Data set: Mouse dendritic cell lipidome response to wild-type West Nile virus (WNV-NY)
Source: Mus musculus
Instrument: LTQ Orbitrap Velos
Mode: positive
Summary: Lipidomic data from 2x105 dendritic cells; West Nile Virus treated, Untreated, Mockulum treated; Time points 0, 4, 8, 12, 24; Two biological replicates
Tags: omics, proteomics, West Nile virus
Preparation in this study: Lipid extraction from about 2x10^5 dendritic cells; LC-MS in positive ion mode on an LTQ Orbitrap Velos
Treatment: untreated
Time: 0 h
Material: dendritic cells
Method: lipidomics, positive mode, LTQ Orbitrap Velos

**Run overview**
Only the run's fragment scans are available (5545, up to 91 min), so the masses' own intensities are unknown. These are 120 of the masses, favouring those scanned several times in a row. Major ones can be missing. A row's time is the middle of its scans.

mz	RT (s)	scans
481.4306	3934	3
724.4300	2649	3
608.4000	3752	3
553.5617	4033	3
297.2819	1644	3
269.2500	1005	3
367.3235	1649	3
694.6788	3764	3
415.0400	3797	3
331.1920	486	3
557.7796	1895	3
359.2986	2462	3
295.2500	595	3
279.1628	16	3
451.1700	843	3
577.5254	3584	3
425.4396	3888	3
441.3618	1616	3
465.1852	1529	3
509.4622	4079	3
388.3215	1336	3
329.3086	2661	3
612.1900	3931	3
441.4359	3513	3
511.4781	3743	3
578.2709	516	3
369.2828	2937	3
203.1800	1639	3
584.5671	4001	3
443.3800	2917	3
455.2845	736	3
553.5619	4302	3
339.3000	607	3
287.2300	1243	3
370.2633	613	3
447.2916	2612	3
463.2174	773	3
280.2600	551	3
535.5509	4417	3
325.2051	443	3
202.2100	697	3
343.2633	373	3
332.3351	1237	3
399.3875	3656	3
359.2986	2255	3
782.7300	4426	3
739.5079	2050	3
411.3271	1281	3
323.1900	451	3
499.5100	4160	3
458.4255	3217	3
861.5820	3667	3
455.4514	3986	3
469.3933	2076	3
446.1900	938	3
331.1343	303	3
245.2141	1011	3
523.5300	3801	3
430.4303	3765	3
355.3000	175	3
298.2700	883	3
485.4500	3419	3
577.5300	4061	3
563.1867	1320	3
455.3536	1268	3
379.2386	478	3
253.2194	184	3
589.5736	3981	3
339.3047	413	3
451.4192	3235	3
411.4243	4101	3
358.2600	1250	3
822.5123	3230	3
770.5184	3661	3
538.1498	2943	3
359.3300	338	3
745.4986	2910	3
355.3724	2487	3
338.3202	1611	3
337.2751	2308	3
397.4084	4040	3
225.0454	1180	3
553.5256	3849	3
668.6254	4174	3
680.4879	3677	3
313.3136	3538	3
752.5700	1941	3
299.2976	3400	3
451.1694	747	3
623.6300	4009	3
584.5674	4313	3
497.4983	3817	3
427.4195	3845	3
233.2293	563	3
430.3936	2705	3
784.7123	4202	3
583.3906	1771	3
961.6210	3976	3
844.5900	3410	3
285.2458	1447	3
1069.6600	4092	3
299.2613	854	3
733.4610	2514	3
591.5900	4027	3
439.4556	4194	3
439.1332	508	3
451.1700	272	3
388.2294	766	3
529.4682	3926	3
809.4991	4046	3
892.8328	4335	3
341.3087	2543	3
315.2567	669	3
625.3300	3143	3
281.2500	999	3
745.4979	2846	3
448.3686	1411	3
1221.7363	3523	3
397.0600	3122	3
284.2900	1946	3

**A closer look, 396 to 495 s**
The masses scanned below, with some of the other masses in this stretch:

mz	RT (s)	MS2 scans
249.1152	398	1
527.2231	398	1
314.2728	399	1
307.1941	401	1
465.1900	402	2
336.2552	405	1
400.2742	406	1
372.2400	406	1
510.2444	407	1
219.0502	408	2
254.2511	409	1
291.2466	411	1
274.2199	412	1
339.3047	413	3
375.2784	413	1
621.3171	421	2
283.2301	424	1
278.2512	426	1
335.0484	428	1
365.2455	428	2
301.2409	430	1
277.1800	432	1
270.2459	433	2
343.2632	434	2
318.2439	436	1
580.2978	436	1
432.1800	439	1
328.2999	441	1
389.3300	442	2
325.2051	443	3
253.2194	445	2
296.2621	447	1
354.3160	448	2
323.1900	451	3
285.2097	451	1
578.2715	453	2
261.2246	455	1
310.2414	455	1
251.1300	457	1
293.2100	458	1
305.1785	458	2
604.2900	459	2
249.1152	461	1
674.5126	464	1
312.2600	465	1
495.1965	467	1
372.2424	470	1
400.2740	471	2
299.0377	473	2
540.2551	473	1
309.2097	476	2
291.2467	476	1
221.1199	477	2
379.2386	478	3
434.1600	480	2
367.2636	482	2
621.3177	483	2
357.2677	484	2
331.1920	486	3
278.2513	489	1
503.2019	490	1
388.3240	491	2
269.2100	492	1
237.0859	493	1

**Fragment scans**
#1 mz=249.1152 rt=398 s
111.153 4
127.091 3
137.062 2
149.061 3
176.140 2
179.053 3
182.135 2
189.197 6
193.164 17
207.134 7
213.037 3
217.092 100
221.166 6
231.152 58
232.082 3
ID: Best ion formula, uncertain: C14H17O4+. A better scan would help confirm this. Much of the strong signal is not assigned to this ion.

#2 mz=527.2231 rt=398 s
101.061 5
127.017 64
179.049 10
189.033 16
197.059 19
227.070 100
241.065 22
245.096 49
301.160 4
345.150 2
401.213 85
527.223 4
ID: C22H41O10P2+; most likely C22H40O10P2 as [M+H]+. No structure assigned. (p = 0.81).
Chance of each structure for C22H40O10P2 [M+H]+:
- COP(=O)(OC)OCC(CO)(CO)COP(=O)(OC)Oc1ccc(C(C)(C)C)cc1C(C)(C)C (in silico), p=0.14
- other, p=0.86
Assigned peaks:
- 101.061 C5H9O2+
- 127.017 C2H8O4P+
- 179.049 C6H12O4P+
- 189.033 C7H10O4P+
- 197.059 C6H14O5P+
- 401.213 C20H34O6P+ (C2H7O4P lost)
- 527.223 C22H41O10P2+ precursor

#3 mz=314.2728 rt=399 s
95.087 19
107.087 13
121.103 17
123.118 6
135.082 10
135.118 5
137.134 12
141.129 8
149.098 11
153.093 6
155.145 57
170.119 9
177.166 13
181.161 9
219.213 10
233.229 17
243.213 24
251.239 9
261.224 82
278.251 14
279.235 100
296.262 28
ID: Composition C18H36NO3+; not identified further. (p = 1.00).
Assigned peaks:
- 95.087 C7H11+
- 107.087 C8H11+
- 121.103 C9H13+
- 123.118 C9H15+ (C9H21NO3 lost)
- 135.082 C9H11O+
- 135.118 C10H15+
- 137.134 C10H17+ (C8H19NO3 lost)
- 141.129 C9H17O+ (C9H19NO2 lost)
- 149.098 C10H13O+
- 153.093 C9H13O2+
- 155.145 C10H19O+ (C8H17NO2 lost)
- 170.119 C9H16NO2+ (C9H20O lost)
- 181.161 C12H21O+ (C6H15NO2 lost)
- 219.213 C16H27+
- 233.229 C17H29+
- 243.213 C18H27+
- 251.239 C17H31O+ (CH5NO2 lost)
- 261.224 C18H29O+ (2 H2O + NH3 lost)
- 278.251 C18H32NO+ (2 H2O lost)
- 279.235 C18H31O2+ (H2O + NH3 lost)
- 296.262 C18H34NO2+ (H2O lost)

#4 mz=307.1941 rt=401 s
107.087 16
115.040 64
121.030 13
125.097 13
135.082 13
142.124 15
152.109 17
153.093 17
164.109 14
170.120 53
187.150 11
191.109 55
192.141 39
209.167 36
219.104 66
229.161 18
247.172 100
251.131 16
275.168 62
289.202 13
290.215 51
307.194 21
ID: Composition C18H27O4+; not identified further. (p = 0.99).
Assigned peaks:
- 107.087 C8H11+
- 115.040 C5H7O3+ (C13H20O lost)
- 121.030 C7H5O2+ (C11H22O2 lost)
- 125.097 C8H13O+ (C10H14O3 lost)
- 135.082 C9H11O+ (C9H16O3 lost)
- 153.093 C9H13O2+ (C9H14O2 lost)
- 187.150 C14H19+ (C4H8O4 lost)
- 191.109 C12H15O2+ (C6H12O2 lost)
- 219.104 C13H15O3+ (C5H12O lost)
- 229.161 C16H21O+ (C2H6O3 lost)
- 247.172 C16H23O2+ (C2H4O2 lost)
- 251.131 C14H19O4+ (C4H8 lost)
- 275.168 C17H23O3+ (CH4O lost)
- 307.194 C18H27O4+ precursor

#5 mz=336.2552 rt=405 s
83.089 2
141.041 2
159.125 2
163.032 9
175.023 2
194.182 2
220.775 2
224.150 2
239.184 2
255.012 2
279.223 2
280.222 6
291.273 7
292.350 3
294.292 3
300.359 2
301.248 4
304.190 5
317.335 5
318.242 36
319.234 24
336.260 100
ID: Best ion formula, uncertain: C20H34NO3+.

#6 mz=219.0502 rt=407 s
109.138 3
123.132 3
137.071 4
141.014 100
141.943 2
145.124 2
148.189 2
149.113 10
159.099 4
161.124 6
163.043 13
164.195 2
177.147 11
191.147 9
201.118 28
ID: Best ion formula, uncertain: C12H11O2S+. A better scan would help confirm this. Much of the strong signal is not assigned to this ion.

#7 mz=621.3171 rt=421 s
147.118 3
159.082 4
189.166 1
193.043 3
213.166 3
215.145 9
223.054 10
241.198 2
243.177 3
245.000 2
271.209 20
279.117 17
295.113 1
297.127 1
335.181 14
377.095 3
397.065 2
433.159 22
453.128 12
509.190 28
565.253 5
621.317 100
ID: C33H51O7P2+; most likely C33H50O7P2 as [M+H]+. No structure assigned. (p = 0.96).
Assigned peaks:
- 147.118 C11H15+
- 159.082 C11H11O+
- 189.166 C14H21+
- 213.166 C16H21+
- 215.145 C15H19O+
- 241.198 C18H25+
- 243.177 C17H23O+
- 245.000 C5H11O7P2+
- 271.209 C19H27O+
- 377.095 C15H23O7P2+
- 397.065 C17H19O7P2+
- 433.159 C19H31O7P2+ (C14H20 lost)
- 453.128 C21H27O7P2+ (C12H24 lost)
- 509.190 C25H35O7P2+ (C8H16 lost)
- 565.253 C29H43O7P2+ (C4H8 lost)
- 621.317 C33H51O7P2+ precursor

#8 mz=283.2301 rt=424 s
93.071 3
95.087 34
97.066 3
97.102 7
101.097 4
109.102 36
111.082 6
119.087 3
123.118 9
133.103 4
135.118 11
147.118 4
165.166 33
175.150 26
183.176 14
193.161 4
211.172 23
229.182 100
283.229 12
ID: Best ion formula, uncertain: C17H31O3+. (p = 0.51).
Assigned peaks:
- 95.087 C7H11+ (C10H20O3 lost)
- 97.102 C7H13+ (C10H18O3 lost)
- 101.097 C6H13O+ (C11H18O2 lost)
- 109.102 C8H13+ (C9H18O3 lost)
- 111.082 C7H11O+ (C10H20O2 lost)
- 123.118 C9H15+ (C8H16O3 lost)
- 133.103 C10H13+
- 135.118 C10H15+ (C7H16O3 lost)
- 147.118 C11H15+
- 165.166 C12H21+ (C5H10O3 lost)
- 183.176 C12H23O+ (C5H8O2 lost)
- 211.172 C13H23O2+ (C4H8O lost)
- 229.182 C13H25O3+ (C4H6 lost)
- 283.229 C17H31O3+ precursor

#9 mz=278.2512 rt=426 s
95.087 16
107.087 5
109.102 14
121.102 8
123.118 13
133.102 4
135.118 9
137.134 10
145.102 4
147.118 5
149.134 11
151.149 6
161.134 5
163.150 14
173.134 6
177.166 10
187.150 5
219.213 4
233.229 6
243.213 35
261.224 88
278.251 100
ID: Composition C18H32NO+; not identified further. (p = 0.99).
Assigned peaks:
- 95.087 C7H11+ (C11H21NO lost)
- 107.087 C8H11+ (C10H21NO lost)
- 109.102 C8H13+ (C10H19NO lost)
- 121.102 C9H13+ (C9H19NO lost)
- 123.118 C9H15+ (C9H17NO lost)
- 133.102 C10H13+ (C8H19NO lost)
- 135.118 C10H15+ (C8H17NO lost)
- 137.134 C10H17+ (C8H15NO lost)
- 145.102 C11H13+
- 147.118 C11H15+ (C7H17NO lost)
- 149.134 C11H17+ (C7H15NO lost)
- 151.149 C11H19+ (C7H13NO lost)
- 161.134 C12H17+ (C6H15NO lost)
- 163.150 C12H19+ (C6H13NO lost)
- 177.166 C13H21+ (C5H11NO lost)
- 219.213 C16H27+ (C2H5NO lost)
- 233.229 C17H29+ (CH3NO lost)
- 243.213 C18H27+ (H2O + NH3 lost)
- 261.224 C18H29O+ (NH3 lost)
- 278.251 C18H32NO+ precursor

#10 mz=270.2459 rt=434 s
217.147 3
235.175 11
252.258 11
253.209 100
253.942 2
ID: Best ion formula, uncertain: C16H32NO2+. A better scan would help confirm this. Much of the strong signal is not assigned to this ion.

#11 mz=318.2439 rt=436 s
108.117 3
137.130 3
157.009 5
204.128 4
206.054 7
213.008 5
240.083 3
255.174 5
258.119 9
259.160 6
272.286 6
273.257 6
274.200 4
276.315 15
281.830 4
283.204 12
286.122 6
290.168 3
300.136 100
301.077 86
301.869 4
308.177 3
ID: Best ion formula, uncertain: C20H32NO2+. A better scan would help confirm this. Much of the strong signal is not assigned to this ion.

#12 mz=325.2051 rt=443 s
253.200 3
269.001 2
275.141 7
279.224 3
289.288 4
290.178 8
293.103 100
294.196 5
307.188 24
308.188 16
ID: Composition C18H29O5+; not identified further. A better scan would help confirm this. Much of the strong signal is not assigned to this ion.

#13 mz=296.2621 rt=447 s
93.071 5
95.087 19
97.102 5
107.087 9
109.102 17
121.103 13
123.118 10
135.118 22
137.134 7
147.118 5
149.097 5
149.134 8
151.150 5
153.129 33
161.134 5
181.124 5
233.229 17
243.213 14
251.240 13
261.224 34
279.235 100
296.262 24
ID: Best ion formula, uncertain: C18H34NO2+. A better scan would help confirm this. (p = 0.65).
Assigned peaks:
- 93.071 C7H9+
- 95.087 C7H11+
- 97.102 C7H13+ (C11H21NO2 lost)
- 107.087 C8H11+ (C10H23NO2 lost)
- 109.102 C8H13+ (C10H21NO2 lost)
- 121.103 C9H13+ (C9H21NO2 lost)
- 123.118 C9H15+ (C9H19NO2 lost)
- 135.118 C10H15+ (C8H19NO2 lost)
- 137.134 C10H17+ (C8H17NO2 lost)
- 147.118 C11H15+
- 149.097 C10H13O+
- 149.134 C11H17+ (C7H17NO2 lost)
- 151.150 C11H19+ (C7H15NO2 lost)
- 153.129 C10H17O+ (C8H17NO lost)
- 161.134 C12H17+
- 181.124 C11H17O2+ (C7H17N lost)
- 233.229 C17H29+ (CH5NO2 lost)
- 243.213 C18H27+ (2 H2O + NH3 lost)
- 251.240 C17H31O+ (CH3NO lost)
- 261.224 C18H29O+ (H2O + NH3 lost)
- 279.235 C18H31O2+ (NH3 lost)
- 296.262 C18H34NO2+ precursor

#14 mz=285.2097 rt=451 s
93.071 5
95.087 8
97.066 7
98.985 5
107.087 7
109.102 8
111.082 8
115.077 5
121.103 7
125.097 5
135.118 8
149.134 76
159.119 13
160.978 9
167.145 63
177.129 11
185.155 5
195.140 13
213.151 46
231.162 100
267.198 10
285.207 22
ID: C16H29O4+; most likely C16H28O4 as [M+H]+. No structure assigned. (p = 0.75).
Chance of each structure for C16H28O4 [M+H]+:
- 1,6-dioxacyclooctadecane-7,18-dione, O=C1CCCCCCCCCCC(=O)OCCCCO1, p=0.17
- 3-methyl-1,5-dioxacycloheptadecane-6,17-dione, CC1COC(=O)CCCCCCCCCCC(=O)OC1, p=0.16
- other, p=0.67
Assigned peaks:
- 93.071 C7H9+ (C9H20O4 lost)
- 95.087 C7H11+ (C9H18O4 lost)
- 97.066 C6H9O+ (C10H20O3 lost)
- 107.087 C8H11+ (C8H18O4 lost)
- 109.102 C8H13+ (C8H16O4 lost)
- 111.082 C7H11O+ (C9H18O3 lost)
- 115.077 C6H11O2+ (C10H18O2 lost)
- 121.103 C9H13+ (C7H16O4 lost)
- 125.097 C8H13O+ (C8H16O3 lost)
- 135.118 C10H15+ (C6H14O4 lost)
- 149.134 C11H17+ (C5H12O4 lost)
- 167.145 C11H19O+ (C5H10O3 lost)
- 185.155 C11H21O2+ (C5H8O2 lost)
- 195.140 C12H19O2+ (C4H10O2 lost)
- 213.151 C12H21O3+ (C4H8O lost)
- 231.162 C12H23O4+ (C4H6 lost)
- 267.198 C16H27O3+ (H2O lost)
- 285.207 C16H29O4+ precursor

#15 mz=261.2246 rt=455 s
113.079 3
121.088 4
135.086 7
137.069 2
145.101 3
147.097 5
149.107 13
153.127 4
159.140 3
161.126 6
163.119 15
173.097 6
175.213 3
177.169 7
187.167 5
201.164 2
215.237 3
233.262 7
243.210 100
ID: Best ion formula, uncertain: C18H29O+. A better scan would help confirm this.

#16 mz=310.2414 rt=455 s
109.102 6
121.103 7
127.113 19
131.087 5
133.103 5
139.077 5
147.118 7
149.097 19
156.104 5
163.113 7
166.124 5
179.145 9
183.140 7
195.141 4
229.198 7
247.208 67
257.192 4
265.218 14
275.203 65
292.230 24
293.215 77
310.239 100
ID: Composition C18H32NO3+; not identified further. (p = 0.96).
Assigned peaks:
- 109.102 C8H13+
- 121.103 C9H13+ (C9H19NO3 lost)
- 127.113 C8H15O+ (C10H17NO2 lost)
- 131.087 C10H11+
- 133.103 C10H13+ (C8H19NO3 lost)
- 139.077 C8H11O2+ (C10H21NO lost)
- 147.118 C11H15+ (C7H17NO3 lost)
- 149.097 C10H13O+ (C8H19NO2 lost)
- 156.104 C8H14NO2+ (C10H18O lost)
- 163.113 C11H15O+ (C7H17NO2 lost)
- 166.124 C10H16NO+ (C8H16O2 lost)
- 179.145 C12H19O+ (C6H13NO2 lost)
- 183.140 C11H19O2+ (C7H13NO lost)
- 195.141 C12H19O2+ (C6H13NO lost)
- 229.198 C17H25+
- 247.208 C17H27O+ (CH5NO2 lost)
- 257.192 C18H25O+ (2 H2O + NH3 lost)
- 265.218 C17H29O2+ (CH3NO lost)
- 275.203 C18H27O2+ (H2O + NH3 lost)
- 292.230 C18H30NO2+ (H2O lost)
- 293.215 C18H29O3+ (NH3 lost)
- 310.239 C18H32NO3+ precursor

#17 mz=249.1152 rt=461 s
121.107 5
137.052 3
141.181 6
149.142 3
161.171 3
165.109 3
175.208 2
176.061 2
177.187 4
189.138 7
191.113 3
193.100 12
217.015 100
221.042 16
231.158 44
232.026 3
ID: Best ion formula, uncertain: C14H17O4+. A better scan would help confirm this. Much of the strong signal is not assigned to this ion.

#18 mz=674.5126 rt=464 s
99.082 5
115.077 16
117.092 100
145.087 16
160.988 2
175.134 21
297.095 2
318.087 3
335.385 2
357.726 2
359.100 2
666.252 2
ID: Tentatively PPG (11), CC(O)COC(C)COC(C)COC(C)COC(C)COC(C)COC(C)COC(C)COC(C)COC(C)COC(C)CO (C33H68O12, [M+NH4]+). (p = 0.68).
Chance of each structure for C33H68O12 [M+NH4]+:
- PPG (11), CC(O)COC(C)COC(C)COC(C)COC(C)COC(C)COC(C)COC(C)COC(C)COC(C)COC(C)CO, p=0.68
- other, p=0.32
Assigned peaks:
- 99.082 C6H11O+
- 115.077 C6H11O2+
- 117.092 C6H13O2+
- 145.087 C7H13O3+
- 175.134 C9H19O3+

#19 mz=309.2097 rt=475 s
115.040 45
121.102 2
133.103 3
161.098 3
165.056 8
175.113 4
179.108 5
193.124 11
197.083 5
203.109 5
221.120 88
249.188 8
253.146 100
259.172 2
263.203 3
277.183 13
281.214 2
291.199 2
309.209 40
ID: C18H29O4+; most likely C18H28O4 as [M+H]+. No structure assigned. (p = 0.95).
Assigned peaks:
- 115.040 C5H7O3+ (C13H22O lost)
- 165.056 C9H9O3+ (C9H20O lost)
- 179.108 C11H15O2+ (C7H14O2 lost)
- 193.124 C12H17O2+ (C6H12O2 lost)
- 197.083 C10H13O4+ (C8H16 lost)
- 221.120 C13H17O3+ (C5H12O lost)
- 249.188 C16H25O2+ (C2H4O2 lost)
- 253.146 C14H21O4+ (C4H8 lost)
- 277.183 C17H25O3+ (CH4O lost)
- 309.209 C18H29O4+ precursor

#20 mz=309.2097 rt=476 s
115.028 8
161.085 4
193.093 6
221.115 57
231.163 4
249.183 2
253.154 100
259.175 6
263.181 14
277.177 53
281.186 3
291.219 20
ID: Composition C18H29O4+; not identified further. A better scan would help confirm this. Much of the strong signal is not assigned to this ion.

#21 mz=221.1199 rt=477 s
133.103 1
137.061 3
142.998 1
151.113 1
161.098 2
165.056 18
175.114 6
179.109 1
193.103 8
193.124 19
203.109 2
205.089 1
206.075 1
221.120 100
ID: C13H17O3+; most likely C13H16O3 as [M+H]+. No structure assigned. (p = 0.92).
Chance of each structure for C13H16O3 [M+H]+:
- 8-methoxy-2,2-dimethyl-3,4-dihydrochromene-6-carbaldehyde, COc1cc(C=O)cc2c1OC(C)(C)CC2, p=0.10
- 7-methoxy-2,2-dimethyl-3,4-dihydrochromene-6-carbaldehyde, COc1cc2c(cc1C=O)CCC(C)(C)O2, p=0.04
- 2-hydroxy-4-methoxy-5-(2-methylbut-3-en-2-yl)benzaldehyde, C=CC(C)(C)c1cc(C=O)c(O)cc1OC, p=0.03
- other, p=0.83
Assigned peaks:
- 133.103 C10H13+ (C3H4O3 lost)
- 137.061 C8H9O2+ (C5H8O lost)
- 161.098 C11H13O+ (C2H4O2 lost)
- 165.056 C9H9O3+ (C4H8 lost)
- 175.114 C12H15O+ (CH2O2 lost)
- 179.109 C11H15O2+ (C2H2O lost)
- 193.124 C12H17O2+ (CO lost)
- 203.109 C13H15O2+ (H2O lost)
- 221.120 C13H17O3+ precursor

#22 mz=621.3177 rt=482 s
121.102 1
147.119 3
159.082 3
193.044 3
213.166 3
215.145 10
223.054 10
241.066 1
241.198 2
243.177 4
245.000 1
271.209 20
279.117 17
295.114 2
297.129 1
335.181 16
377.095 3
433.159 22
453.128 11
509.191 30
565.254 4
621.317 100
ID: C33H51O7P2+; most likely C33H50O7P2 as [M+H]+. No structure assigned. (p = 0.96).
Assigned peaks:
- 147.119 C11H15+
- 159.082 C11H11O+
- 213.166 C16H21+
- 215.145 C15H19O+
- 241.198 C18H25+
- 243.177 C17H23O+
- 271.209 C19H27O+
- 377.095 C15H23O7P2+
- 433.159 C19H31O7P2+ (C14H20 lost)
- 453.128 C21H27O7P2+ (C12H24 lost)
- 509.191 C25H35O7P2+ (C8H16 lost)
- 565.254 C29H43O7P2+ (C4H8 lost)
- 621.317 C33H51O7P2+ precursor

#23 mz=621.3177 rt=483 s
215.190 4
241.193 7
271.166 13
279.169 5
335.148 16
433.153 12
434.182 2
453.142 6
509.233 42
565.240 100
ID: Composition C33H51O7P2+; not identified further. A better scan would help confirm this.

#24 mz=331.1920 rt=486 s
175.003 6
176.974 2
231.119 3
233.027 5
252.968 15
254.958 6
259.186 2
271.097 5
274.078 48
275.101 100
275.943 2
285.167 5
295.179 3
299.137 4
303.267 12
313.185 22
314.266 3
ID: Best ion formula, uncertain: C18H28NaO4+. Another ion of the same compound would help confirm this. Much of the strong signal is not assigned to this ion.

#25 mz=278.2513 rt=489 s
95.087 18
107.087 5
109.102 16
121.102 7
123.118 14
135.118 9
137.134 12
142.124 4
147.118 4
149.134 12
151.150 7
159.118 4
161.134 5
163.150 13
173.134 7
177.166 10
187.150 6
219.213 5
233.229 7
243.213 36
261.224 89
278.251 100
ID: Composition C18H32NO+; not identified further. (p = 0.98).
Assigned peaks:
- 95.087 C7H11+ (C11H21NO lost)
- 107.087 C8H11+ (C10H21NO lost)
- 109.102 C8H13+ (C10H19NO lost)
- 121.102 C9H13+ (C9H19NO lost)
- 123.118 C9H15+ (C9H17NO lost)
- 135.118 C10H15+ (C8H17NO lost)
- 137.134 C10H17+ (C8H15NO lost)
- 142.124 C8H16NO+ (C10H16 lost)
- 147.118 C11H15+ (C7H17NO lost)
- 149.134 C11H17+ (C7H15NO lost)
- 151.150 C11H19+ (C7H13NO lost)
- 161.134 C12H17+ (C6H15NO lost)
- 163.150 C12H19+ (C6H13NO lost)
- 177.166 C13H21+ (C5H11NO lost)
- 219.213 C16H27+ (C2H5NO lost)
- 233.229 C17H29+ (CH3NO lost)
- 243.213 C18H27+ (H2O + NH3 lost)
- 261.224 C18H29O+ (NH3 lost)
- 278.251 C18H32NO+ precursor

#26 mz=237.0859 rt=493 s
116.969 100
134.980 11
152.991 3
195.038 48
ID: Likely calcium adduct ion: CaC8H21O3S+. A better scan would help confirm this. (p = 0.81)

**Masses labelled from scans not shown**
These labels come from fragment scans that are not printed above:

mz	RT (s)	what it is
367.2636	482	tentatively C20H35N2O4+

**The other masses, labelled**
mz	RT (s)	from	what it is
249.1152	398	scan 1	tentatively C14H17O4+ (the spectrum may be mixed)
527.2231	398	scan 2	probably C22H40O10P2 [M+H]+
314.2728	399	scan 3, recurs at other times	C18H36NO3+ (perhaps background, or a peak's tail)
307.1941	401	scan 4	C18H27O4+
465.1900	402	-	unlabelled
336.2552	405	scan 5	tentatively C20H34NO3+
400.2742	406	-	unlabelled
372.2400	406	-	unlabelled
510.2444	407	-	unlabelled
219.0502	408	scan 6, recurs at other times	tentatively C12H11O2S+ (the spectrum may be mixed) (perhaps background, or a peak's tail)
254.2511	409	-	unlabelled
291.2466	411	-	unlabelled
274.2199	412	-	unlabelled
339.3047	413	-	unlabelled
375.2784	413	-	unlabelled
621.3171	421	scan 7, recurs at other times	probably C33H50O7P2 [M+H]+ (perhaps background, or a peak's tail)
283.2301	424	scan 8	tentatively C17H31O3+
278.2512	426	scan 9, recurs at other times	C18H32NO+ (perhaps background, or a peak's tail)
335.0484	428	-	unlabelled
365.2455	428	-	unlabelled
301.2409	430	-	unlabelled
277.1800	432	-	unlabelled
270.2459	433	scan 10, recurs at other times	tentatively C16H32NO2+ (the spectrum may be mixed) (perhaps background, or a peak's tail)
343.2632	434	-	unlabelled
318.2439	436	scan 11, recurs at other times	tentatively C20H32NO2+ (the spectrum may be mixed) (perhaps background, or a peak's tail)
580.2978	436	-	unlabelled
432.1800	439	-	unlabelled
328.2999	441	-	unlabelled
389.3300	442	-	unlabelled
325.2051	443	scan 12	probably C18H29O5+ (the spectrum may be mixed)
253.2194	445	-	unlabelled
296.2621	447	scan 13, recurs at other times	tentatively C18H34NO2+ (perhaps background, or a peak's tail)
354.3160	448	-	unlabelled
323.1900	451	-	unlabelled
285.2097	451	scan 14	probably C16H28O4 [M+H]+
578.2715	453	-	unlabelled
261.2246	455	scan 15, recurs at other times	tentatively C18H29O+ (perhaps background, or a peak's tail)
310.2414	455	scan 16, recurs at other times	C18H32NO3+ (perhaps background, or a peak's tail)
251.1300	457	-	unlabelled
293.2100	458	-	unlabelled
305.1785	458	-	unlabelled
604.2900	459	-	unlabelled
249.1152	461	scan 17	tentatively C14H17O4+ (the spectrum may be mixed)
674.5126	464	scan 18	tentatively PPG (11), C33H68O12 [M+NH4]+, usually a lab contaminant
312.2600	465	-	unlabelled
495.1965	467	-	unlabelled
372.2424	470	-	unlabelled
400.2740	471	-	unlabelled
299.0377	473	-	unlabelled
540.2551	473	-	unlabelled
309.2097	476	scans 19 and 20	probably C18H28O4 [M+H]+
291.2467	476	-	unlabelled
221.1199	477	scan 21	probably C13H16O3 [M+H]+
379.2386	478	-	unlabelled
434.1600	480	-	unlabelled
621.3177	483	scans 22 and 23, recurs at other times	probably C33H50O7P2 [M+H]+ (perhaps background, or a peak's tail)
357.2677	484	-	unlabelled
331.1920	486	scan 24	tentatively C18H28NaO4+ (the spectrum may be mixed)
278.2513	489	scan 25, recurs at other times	C18H32NO+ (perhaps background, or a peak's tail)
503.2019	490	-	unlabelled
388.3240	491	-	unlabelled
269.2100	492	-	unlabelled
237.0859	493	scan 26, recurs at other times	probably a calcium adduct ion (perhaps background, or a peak's tail)